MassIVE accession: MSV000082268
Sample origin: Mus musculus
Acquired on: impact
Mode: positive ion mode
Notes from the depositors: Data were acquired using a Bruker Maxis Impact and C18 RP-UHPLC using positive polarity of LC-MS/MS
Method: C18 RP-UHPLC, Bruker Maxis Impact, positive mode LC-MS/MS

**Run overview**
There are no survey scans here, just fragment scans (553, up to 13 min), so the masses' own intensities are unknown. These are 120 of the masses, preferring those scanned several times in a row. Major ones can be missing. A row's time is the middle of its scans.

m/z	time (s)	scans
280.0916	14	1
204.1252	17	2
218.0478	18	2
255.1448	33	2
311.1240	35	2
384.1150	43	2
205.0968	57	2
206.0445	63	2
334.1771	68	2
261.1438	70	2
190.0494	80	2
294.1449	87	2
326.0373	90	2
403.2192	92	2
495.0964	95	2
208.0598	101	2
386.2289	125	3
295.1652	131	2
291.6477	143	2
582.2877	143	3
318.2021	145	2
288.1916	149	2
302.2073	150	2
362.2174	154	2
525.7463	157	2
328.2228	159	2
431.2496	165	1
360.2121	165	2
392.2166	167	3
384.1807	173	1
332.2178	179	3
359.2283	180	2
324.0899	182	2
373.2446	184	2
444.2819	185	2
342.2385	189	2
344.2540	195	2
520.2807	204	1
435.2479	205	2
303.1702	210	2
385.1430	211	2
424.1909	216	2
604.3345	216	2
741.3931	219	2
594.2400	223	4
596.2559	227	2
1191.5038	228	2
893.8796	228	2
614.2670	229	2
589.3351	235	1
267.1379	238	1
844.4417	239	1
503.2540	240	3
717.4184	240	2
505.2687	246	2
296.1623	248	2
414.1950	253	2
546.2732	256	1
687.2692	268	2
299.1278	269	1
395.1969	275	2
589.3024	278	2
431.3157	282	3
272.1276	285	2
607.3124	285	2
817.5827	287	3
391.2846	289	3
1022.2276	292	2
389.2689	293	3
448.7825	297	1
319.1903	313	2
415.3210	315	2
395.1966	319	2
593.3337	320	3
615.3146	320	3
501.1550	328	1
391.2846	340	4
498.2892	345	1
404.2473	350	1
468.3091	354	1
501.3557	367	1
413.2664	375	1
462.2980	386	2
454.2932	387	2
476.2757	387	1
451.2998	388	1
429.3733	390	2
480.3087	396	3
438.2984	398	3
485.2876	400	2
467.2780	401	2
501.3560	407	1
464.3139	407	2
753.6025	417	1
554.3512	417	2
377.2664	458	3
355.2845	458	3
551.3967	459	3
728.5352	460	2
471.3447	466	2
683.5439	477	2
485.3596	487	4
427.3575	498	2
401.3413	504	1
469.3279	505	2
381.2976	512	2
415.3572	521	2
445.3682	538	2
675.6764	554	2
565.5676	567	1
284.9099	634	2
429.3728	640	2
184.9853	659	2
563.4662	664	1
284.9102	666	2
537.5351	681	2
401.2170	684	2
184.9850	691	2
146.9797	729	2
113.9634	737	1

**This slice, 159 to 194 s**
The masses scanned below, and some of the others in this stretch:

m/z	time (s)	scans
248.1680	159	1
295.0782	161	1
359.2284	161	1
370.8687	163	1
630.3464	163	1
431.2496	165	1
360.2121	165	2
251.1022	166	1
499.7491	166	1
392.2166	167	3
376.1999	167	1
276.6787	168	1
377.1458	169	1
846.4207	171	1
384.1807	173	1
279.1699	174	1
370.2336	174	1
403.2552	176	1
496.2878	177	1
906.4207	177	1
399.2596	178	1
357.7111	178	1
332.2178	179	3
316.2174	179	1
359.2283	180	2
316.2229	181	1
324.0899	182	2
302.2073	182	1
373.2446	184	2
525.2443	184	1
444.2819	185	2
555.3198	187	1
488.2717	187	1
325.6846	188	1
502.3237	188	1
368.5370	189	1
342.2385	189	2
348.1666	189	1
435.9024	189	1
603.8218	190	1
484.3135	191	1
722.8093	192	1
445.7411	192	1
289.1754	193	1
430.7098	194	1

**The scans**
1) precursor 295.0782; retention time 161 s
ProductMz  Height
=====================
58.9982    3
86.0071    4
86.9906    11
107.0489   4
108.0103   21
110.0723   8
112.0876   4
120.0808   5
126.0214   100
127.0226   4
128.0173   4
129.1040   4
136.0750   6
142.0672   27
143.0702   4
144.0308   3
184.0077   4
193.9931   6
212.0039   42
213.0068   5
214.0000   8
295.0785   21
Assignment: Likely formula C10H18N2O4S2 ([M+H]+, ion C10H19N2O4S2+). Confidence 0.79.
Annotated peaks: m/z 86.9906 C3H3OS+; m/z 108.0103 C2H6NO2S+; m/z 120.0808 C8H10N+; m/z 126.0214 C2H8NO3S+; m/z 136.0750 C8H10NO+; m/z 193.9931 C5H8NO3S2+; m/z 212.0039 C5H10NO4S2+ loss of C5H9N; m/z 295.0785 C10H19N2O4S2+ precursor
Possible structures for C10H18N2O4S2 [M+H]+ (probability): CCC(C)C1=NC(C(=O)NCCS(=O)(=O)O)CS1 0.48; not listed 0.52

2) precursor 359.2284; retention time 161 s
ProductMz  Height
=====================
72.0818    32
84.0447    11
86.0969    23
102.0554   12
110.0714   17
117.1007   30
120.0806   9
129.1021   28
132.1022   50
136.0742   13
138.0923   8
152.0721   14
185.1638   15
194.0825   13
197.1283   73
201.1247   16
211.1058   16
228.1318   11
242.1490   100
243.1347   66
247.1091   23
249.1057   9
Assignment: Likely formula C16H30N4O5 ([M+H]+, ion C16H31N4O5+). Confidence 0.97.
Annotated peaks: m/z 84.0447 C4H6NO+; m/z 86.0969 C5H12N+; m/z 102.0554 C4H8NO2+; m/z 110.0714 C5H8N3+; m/z 120.0806 C8H10N+; m/z 129.1021 C6H13N2O+; m/z 132.1022 C6H14NO2+; m/z 136.0742 C6H8N4+•; m/z 185.1638 C10H21N2O+; m/z 197.1283 C10H17N2O2+; m/z 242.1490 C11H20N3O3+; m/z 243.1347 C11H19N2O4+
Possible structures for C16H30N4O5 [M+H]+ (probability): Val-Gln-Leu, CC(C)CC(NC(=O)C(CCC(N)=O)NC(=O)C(N)C(C)C)C(=O)O 0.12; Val-Gln-Ile, CCC(C)C(NC(=O)C(CCC(N)=O)NC(=O)C(N)C(C)C)C(=O)O 0.06; not listed 0.82

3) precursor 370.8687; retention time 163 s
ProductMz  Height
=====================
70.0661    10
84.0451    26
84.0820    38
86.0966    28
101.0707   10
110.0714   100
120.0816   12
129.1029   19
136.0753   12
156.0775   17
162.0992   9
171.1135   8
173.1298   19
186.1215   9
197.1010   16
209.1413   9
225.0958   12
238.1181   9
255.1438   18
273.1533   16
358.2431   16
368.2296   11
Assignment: By mass alone: 136.0753 C8H10NO+, 101.0707 C4H9N2O+, 86.0966 C5H12N+. Commonly read as 86.0966 (leucine or isoleucine immonium), though other structures fit. No confident formula. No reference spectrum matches.

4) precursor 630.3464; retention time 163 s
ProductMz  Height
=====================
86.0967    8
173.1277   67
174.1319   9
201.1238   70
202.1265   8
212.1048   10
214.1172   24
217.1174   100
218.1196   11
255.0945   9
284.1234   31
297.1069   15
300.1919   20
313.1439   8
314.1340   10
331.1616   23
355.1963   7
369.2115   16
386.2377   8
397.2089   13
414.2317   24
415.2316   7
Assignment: By mass alone: 86.0967 C5H12N+. No confident formula. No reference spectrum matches.

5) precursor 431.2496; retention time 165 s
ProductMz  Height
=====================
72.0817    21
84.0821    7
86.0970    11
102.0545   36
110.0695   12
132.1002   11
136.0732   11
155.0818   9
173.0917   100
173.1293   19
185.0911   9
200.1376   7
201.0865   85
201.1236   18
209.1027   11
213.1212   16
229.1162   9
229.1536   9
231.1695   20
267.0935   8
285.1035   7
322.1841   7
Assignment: Likely formula C19H34N4O7 ([M+H]+, ion C19H35N4O7+). Confidence 0.93.
Annotated peaks: m/z 86.0970 C5H12N+; m/z 102.0545 C4H8NO2+; m/z 155.0818 C7H11N2O2+; m/z 173.0917 C7H13N2O3+; m/z 185.0911 C8H13N2O3+; m/z 201.0865 C8H13N2O4+; m/z 201.1236 C9H17N2O3+; m/z 209.1027 C9H13N4O2+; m/z 229.1536 C11H21N2O3+; m/z 231.1695 C11H23N2O3+; m/z 267.0935 C7H15N4O7+

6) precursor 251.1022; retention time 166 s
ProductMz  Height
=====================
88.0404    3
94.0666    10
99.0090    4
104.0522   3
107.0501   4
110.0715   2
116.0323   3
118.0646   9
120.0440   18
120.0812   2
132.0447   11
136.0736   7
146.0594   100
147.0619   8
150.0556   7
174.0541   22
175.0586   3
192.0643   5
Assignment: Likely 2-acetamido-4-(2-aminophenyl)-4-oxobutanoic acid, CC(=O)NC(CC(=O)c1ccccc1N)C(=O)O (C12H14N2O4, [M+H]+). Confidence 0.85.
Annotated peaks: m/z 118.0646 C8H8N+; m/z 120.0440 C7H6NO+ (piece *C(=O)c1ccccc1N); m/z 132.0447 C8H6NO+; m/z 146.0594 C9H8NO+; m/z 150.0556 C8H8NO2+; m/z 174.0541 C10H8NO2+ loss of C2H7NO2; m/z 192.0643 C10H10NO3+ (piece *C(CC(=O)c1ccccc1N)C(=O)O)
Possible structures for C12H14N2O4 [M+H]+ (probability): 2-acetamido-4-(2-aminophenyl)-4-oxobutanoic acid, CC(=O)NC(CC(=O)c1ccccc1N)C(=O)O 0.85; not listed 0.15

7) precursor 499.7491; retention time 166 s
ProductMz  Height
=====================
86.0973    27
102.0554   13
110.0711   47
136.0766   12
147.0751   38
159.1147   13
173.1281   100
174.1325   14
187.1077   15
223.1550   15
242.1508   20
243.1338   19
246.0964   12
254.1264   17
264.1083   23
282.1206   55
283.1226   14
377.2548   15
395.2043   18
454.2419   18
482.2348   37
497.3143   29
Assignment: By mass alone: 110.0711 C5H8N3+, 102.0554 C4H8NO2+. Commonly read as 110.0711 (histidine immonium), though other structures fit. No confident formula. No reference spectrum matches.

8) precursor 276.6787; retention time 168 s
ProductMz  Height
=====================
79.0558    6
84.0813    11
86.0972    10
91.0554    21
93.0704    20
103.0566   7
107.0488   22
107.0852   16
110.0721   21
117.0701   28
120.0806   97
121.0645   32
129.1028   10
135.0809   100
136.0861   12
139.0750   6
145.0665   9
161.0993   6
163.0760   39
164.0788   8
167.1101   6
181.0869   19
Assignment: No confident formula. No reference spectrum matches.

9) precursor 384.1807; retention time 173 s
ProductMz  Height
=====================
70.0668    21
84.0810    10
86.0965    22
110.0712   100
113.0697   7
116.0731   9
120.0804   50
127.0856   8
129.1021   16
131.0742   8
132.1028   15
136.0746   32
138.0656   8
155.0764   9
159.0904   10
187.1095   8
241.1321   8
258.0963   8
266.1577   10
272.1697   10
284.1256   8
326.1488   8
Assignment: By mass alone: 138.0656 C6H8N3O+, 129.1021 C6H13N2O+, 120.0804 C8H10N+, 110.0712 C5H8N3+, 86.0965 C5H12N+, 84.0810 C5H10N+. Commonly read as 120.0804 (phenylalanine immonium), 110.0712 (histidine immonium), 86.0965 (leucine or isoleucine immonium), though other structures fit. No confident formula. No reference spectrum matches.

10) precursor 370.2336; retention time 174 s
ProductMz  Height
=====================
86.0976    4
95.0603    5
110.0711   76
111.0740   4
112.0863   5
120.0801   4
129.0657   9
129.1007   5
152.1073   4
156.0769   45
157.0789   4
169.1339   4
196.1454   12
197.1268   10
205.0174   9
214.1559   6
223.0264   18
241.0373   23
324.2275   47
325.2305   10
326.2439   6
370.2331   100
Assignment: Ion formula C18H32N3O5+; adduct and structure open. Confidence 0.94.
Annotated peaks: m/z 95.0603 C5H7N2+; m/z 110.0711 C5H8N3+; m/z 112.0863 C5H10N3+; m/z 120.0801 C8H10N+; m/z 129.0657 C5H9N2O2+; m/z 152.1073 C9H14NO+; m/z 156.0769 C6H10N3O2+; m/z 169.1339 C9H17N2O+; m/z 324.2275 C17H30N3O3+ loss of CH2O2; m/z 326.2439 C17H32N3O3+ loss of CO2; m/z 370.2331 C18H32N3O5+ precursor

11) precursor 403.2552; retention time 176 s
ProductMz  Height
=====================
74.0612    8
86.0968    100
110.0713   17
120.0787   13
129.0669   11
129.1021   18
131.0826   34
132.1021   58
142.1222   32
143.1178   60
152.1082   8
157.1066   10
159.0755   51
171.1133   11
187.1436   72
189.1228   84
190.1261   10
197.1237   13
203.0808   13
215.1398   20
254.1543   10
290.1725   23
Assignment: Likely formula C18H34N4O6 ([M+H]+, ion C18H35N4O6+). Confidence 0.95.
Annotated peaks: m/z 86.0968 C5H12N+; m/z 110.0713 C5H8N3+; m/z 129.1021 C6H13N2O+; m/z 132.1021 C6H14NO2+; m/z 142.1222 C8H16NO+; m/z 143.1178 C7H15N2O+; m/z 159.0755 C6H11N2O3+; m/z 171.1133 C8H15N2O2+; m/z 187.1436 C9H19N2O2+; m/z 189.1228 C8H17N2O3+; m/z 197.1237 C5H17N4O4+; m/z 203.0808 C11H11N2O2+; m/z 254.1543 C17H20NO+

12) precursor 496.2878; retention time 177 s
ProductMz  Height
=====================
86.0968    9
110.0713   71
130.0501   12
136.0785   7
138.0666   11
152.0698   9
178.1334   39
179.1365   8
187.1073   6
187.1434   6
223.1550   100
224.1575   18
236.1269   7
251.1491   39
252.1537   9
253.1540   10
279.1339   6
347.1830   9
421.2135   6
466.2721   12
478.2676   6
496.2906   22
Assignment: By mass alone: 130.0501 C5H8NO3+, 110.0713 C5H8N3+, 86.0968 C5H12N+. Commonly read as 110.0713 (histidine immonium), though other structures fit. No confident formula. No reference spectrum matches.

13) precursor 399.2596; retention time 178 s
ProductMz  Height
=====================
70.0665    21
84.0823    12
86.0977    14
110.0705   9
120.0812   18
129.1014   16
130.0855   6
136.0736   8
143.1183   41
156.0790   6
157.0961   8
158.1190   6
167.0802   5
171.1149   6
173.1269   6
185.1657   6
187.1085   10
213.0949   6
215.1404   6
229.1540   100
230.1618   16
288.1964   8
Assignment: Likely formula C19H34N4O5 ([M+H]+, ion C19H35N4O5+). Confidence 0.95.
Annotated peaks: m/z 110.0705 C5H8N3+; m/z 120.0812 C8H10N+; m/z 129.1014 C6H13N2O+; m/z 130.0855 C6H12NO2+; m/z 143.1183 C7H15N2O+; m/z 157.0961 C7H13N2O2+; m/z 229.1540 C11H21N2O3+; m/z 288.1964 C18H26NO2+
Possible structures for C19H34N4O5 [M+H]+ (probability): CCC(C)C(NC(=O)C1CCCN1C(=O)C(NC(=O)C(C)N)C(C)C)C(=O)O 0.18; CCC(C)C(NC(=O)C1CCCN1C(=O)C(NC(=O)CN)C(C)CC)C(=O)O (in silico) 0.03; not listed 0.79

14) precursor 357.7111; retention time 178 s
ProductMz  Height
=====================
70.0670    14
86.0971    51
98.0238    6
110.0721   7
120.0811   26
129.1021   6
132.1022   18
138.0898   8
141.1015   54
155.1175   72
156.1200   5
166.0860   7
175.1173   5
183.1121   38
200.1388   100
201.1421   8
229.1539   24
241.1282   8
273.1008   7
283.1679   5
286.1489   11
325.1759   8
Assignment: By mass alone: 155.1175 C8H15N2O+, 132.1022 C6H14NO2+, 129.1021 C6H13N2O+, 120.0811 C8H10N+, 98.0238 C4H4NO2+. Commonly read as 120.0811 (phenylalanine immonium), though other structures fit. No confident formula. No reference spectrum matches.

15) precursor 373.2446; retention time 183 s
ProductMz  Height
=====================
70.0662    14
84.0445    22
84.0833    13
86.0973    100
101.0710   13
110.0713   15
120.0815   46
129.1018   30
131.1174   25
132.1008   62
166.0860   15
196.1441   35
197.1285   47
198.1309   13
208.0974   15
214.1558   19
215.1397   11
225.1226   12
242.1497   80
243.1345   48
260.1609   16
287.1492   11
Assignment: [M+H]+ of C17H32N4O5; a weak lead is Gln-Leu-Ile, CCC(C)C(NC(=O)C(CC(C)C)NC(=O)C(N)CCC(N)=O)C(=O)O or something close to it. Confidence 0.51.
Annotated peaks: m/z 84.0445 C4H6NO+; m/z 86.0973 C5H12N+; m/z 101.0710 C4H9N2O+; m/z 110.0713 C5H8N3+; m/z 120.0815 C8H10N+; m/z 129.1018 C6H13N2O+; m/z 131.1174 C6H15N2O+; m/z 132.1008 C6H14NO2+; m/z 166.0860 C9H12NO2+; m/z 196.1441 C10H18N3O+; m/z 197.1285 C10H17N2O2+; m/z 225.1226 C11H17N2O3+; m/z 242.1497 C11H20N3O3+; m/z 243.1345 C11H19N2O4+; m/z 260.1609 C11H22N3O4+

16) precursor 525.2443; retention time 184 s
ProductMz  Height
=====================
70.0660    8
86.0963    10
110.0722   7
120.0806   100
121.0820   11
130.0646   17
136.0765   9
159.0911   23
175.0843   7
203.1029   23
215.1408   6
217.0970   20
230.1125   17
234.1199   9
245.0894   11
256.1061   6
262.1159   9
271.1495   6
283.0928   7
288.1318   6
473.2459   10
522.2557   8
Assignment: By mass alone: 159.0911 C10H11N2+, 130.0646 C9H8N+, 120.0806 C8H10N+, 86.0963 C5H12N+. Commonly read as 159.0911 (tryptophan immonium), 130.0646 (indole methylene), 120.0806 (phenylalanine immonium), though other structures fit. No confident formula. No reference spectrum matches.

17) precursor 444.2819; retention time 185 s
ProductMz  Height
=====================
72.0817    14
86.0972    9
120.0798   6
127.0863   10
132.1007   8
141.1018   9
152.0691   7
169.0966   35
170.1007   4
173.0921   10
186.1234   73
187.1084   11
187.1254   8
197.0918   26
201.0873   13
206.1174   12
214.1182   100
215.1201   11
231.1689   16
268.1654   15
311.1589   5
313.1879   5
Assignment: Likely formula C20H37N5O6 ([M+H]+, ion C20H38N5O6+). Confidence 0.96.
Annotated peaks: m/z 86.0972 C5H12N+; m/z 120.0798 C8H10N+; m/z 127.0863 C6H11N2O+; m/z 141.1018 C7H13N2O+; m/z 169.0966 C8H13N2O2+; m/z 173.0921 C7H13N2O3+; m/z 186.1234 C8H16N3O2+; m/z 197.0918 C9H13N2O3+; m/z 201.0873 C8H13N2O4+; m/z 206.1174 C12H16NO2+; m/z 214.1182 C9H16N3O3+; m/z 268.1654 C13H22N3O3+; m/z 311.1589 C15H23N2O5+

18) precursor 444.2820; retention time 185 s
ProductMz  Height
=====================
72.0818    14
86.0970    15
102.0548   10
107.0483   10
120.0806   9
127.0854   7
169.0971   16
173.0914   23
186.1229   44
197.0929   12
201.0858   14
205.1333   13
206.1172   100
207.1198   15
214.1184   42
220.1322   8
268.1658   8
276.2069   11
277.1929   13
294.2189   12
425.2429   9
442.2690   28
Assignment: Likely formula C20H37N5O6 ([M+H]+, ion C20H38N5O6+). A better scan would help confirm this. Confidence 0.83.
Annotated peaks: m/z 86.0970 C5H12N+; m/z 102.0548 C4H8NO2+; m/z 107.0483 C7H7O+; m/z 120.0806 C8H10N+; m/z 169.0971 C8H13N2O2+; m/z 173.0914 C7H13N2O3+; m/z 186.1229 C8H16N3O2+; m/z 201.0858 C8H13N2O4+; m/z 205.1333 C12H17N2O+; m/z 206.1172 C12H16NO2+; m/z 214.1184 C9H16N3O3+; m/z 220.1322 C13H18NO2+; m/z 268.1658 C13H22N3O3+; m/z 276.2069 C16H26N3O+

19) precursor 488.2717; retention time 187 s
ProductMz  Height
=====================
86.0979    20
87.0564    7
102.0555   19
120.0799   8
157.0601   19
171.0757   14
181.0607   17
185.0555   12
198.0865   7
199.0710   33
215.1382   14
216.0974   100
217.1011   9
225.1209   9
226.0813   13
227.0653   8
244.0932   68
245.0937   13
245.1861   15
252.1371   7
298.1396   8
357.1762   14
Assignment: Likely formula C21H37N5O8 ([M+H]+, ion C21H38N5O8+). Confidence 0.93.
Annotated peaks: m/z 102.0555 C4H8NO2+; m/z 120.0799 C8H10N+; m/z 157.0601 C6H9N2O3+; m/z 171.0757 C7H11N2O3+; m/z 181.0607 C8H9N2O3+; m/z 185.0555 C7H9N2O4+; m/z 198.0865 C8H12N3O3+; m/z 199.0710 C8H11N2O4+; m/z 215.1382 C10H19N2O3+; m/z 216.0974 C8H14N3O4+; m/z 226.0813 C9H12N3O4+; m/z 227.0653 C9H11N2O5+; m/z 244.0932 C9H14N3O5+; m/z 245.1861 C12H25N2O3+; m/z 252.1371 C17H18NO+; m/z 298.1396 C13H20N3O5+; m/z 357.1762 C15H25N4O6+

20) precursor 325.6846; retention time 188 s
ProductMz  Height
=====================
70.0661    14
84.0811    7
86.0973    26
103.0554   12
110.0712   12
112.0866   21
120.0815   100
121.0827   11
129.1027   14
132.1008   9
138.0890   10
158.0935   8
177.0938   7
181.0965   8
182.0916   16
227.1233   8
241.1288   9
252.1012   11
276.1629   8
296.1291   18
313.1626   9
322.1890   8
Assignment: By mass alone: 112.0866 C5H10N3+, 110.0712 C5H8N3+, 84.0811 C5H10N+. No confident formula. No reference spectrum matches.

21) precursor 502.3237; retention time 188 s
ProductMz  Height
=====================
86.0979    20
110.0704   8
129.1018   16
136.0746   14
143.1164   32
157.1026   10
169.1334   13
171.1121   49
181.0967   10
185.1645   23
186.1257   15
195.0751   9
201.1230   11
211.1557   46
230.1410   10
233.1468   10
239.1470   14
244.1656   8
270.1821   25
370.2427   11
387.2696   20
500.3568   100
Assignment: Likely formula C23H43N5O7 ([M+H]+, ion C23H44N5O7+). Confidence 0.91. Likely class: Carboxylic acids and derivatives. A better scan would help confirm this.
Annotated peaks: m/z 110.0704 C5H8N3+; m/z 129.1018 C6H13N2O+; m/z 136.0746 C8H10NO+; m/z 169.1334 C9H17N2O+; m/z 171.1121 C8H15N2O2+; m/z 181.0967 C9H13N2O2+; m/z 185.1645 C10H21N2O+; m/z 201.1230 C9H17N2O3+; m/z 211.1557 C10H19N4O+; m/z 244.1656 C11H22N3O3+; m/z 370.2427 C17H32N5O4+

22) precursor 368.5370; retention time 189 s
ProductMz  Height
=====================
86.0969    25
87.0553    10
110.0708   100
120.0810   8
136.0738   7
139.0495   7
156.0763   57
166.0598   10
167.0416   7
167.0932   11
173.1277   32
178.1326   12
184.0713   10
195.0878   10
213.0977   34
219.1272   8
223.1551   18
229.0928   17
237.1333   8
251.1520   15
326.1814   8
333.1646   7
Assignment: By mass alone: 156.0763 C6H10N3O2+, 139.0495 C6H7N2O2+, 120.0810 C8H10N+, 110.0708 C5H8N3+, 87.0553 C3H7N2O+, 86.0969 C5H12N+. Commonly read as 110.0708 (histidine immonium), though other structures fit. No confident formula. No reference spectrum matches.

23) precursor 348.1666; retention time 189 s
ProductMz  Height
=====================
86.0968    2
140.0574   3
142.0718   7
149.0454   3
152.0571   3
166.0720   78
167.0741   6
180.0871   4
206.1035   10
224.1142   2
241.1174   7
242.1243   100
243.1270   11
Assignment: By mass alone: 166.0720 C6H8N5O+. Ranked ion formulas (unconfirmed): C16H22N5O4+ 0.47. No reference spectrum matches.

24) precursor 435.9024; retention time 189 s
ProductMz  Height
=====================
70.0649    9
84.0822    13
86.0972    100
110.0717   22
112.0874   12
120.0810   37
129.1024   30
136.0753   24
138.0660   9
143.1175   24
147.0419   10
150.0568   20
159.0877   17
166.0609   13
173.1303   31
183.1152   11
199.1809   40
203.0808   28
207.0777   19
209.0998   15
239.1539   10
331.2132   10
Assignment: By mass alone: 143.1175 C7H15N2O+, 138.0660 C6H8N3O+, 129.1024 C6H13N2O+, 120.0810 C8H10N+, 70.0649 C4H8N+. Commonly read as 120.0810 (phenylalanine immonium), though other structures fit. No confident formula. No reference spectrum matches.

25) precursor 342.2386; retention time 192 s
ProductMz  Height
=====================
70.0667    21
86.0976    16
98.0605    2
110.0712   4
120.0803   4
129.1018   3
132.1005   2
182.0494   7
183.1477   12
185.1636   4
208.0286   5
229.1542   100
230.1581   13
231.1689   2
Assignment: Likely formula C17H31N3O4 ([M+H]+, ion C17H32N3O4+). A better scan would help confirm this. Confidence 0.92.
Annotated peaks: m/z 120.0803 C8H10N+; m/z 229.1542 C11H21N2O3+
Possible structures for C17H31N3O4 [M+H]+ (probability): diprotin A, CCC(C)C(N)C(=O)N1CCCC1C(=O)NC(C(=O)O)C(C)CC 0.18; Leu-Pro-Ile, CCC(C)C(NC(=O)C1CCCN1C(=O)C(N)CC(C)C)C(=O)O 0.06; Ile-Pro-Leu, CCC(C)C(N)C(=O)N1CCCC1C(=O)NC(CC(C)C)C(=O)O 0.05; Leu-Pro-Leu, CC(C)CC(N)C(=O)N1CCCC1C(=O)NC(CC(C)C)C(=O)O 0.03; not listed 0.68

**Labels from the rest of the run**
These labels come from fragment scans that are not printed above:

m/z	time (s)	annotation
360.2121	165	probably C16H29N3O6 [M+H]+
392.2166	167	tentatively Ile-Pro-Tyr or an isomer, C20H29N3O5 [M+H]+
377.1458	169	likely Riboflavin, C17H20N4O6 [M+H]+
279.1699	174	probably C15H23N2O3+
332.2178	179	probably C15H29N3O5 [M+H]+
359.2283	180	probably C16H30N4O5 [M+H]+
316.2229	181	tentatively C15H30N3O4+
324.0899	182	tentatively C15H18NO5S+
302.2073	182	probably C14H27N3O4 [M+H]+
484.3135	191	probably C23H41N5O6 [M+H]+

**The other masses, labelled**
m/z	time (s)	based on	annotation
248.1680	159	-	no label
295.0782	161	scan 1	probably C10H18N2O4S2 [M+H]+
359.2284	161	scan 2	probably C16H30N4O5 [M+H]+
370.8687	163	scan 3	no label
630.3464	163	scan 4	no label
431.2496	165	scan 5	probably C19H34N4O7 [M+H]+
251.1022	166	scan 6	likely 2-acetamido-4-(2-aminophenyl)-4-oxobutanoic acid, C12H14N2O4 [M+H]+
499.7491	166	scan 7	no label
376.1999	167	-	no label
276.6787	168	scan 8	no label
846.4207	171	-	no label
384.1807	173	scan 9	no label
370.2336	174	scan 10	C18H32N3O5+
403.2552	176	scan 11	probably C18H34N4O6 [M+H]+
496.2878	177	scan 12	no label
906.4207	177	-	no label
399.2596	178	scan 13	probably C19H34N4O5 [M+H]+
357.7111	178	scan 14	no label
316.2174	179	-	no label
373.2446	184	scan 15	tentatively Gln-Leu-Ile or an isomer, C17H32N4O5 [M+H]+
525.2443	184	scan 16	no label
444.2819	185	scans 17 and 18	probably C20H37N5O6 [M+H]+
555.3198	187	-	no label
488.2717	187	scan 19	probably C21H37N5O8 [M+H]+
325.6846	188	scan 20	no label
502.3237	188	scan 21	probably C23H43N5O7 [M+H]+
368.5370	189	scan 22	no label
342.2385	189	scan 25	probably C17H31N3O4 [M+H]+
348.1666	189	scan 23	no label
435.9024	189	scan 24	no label
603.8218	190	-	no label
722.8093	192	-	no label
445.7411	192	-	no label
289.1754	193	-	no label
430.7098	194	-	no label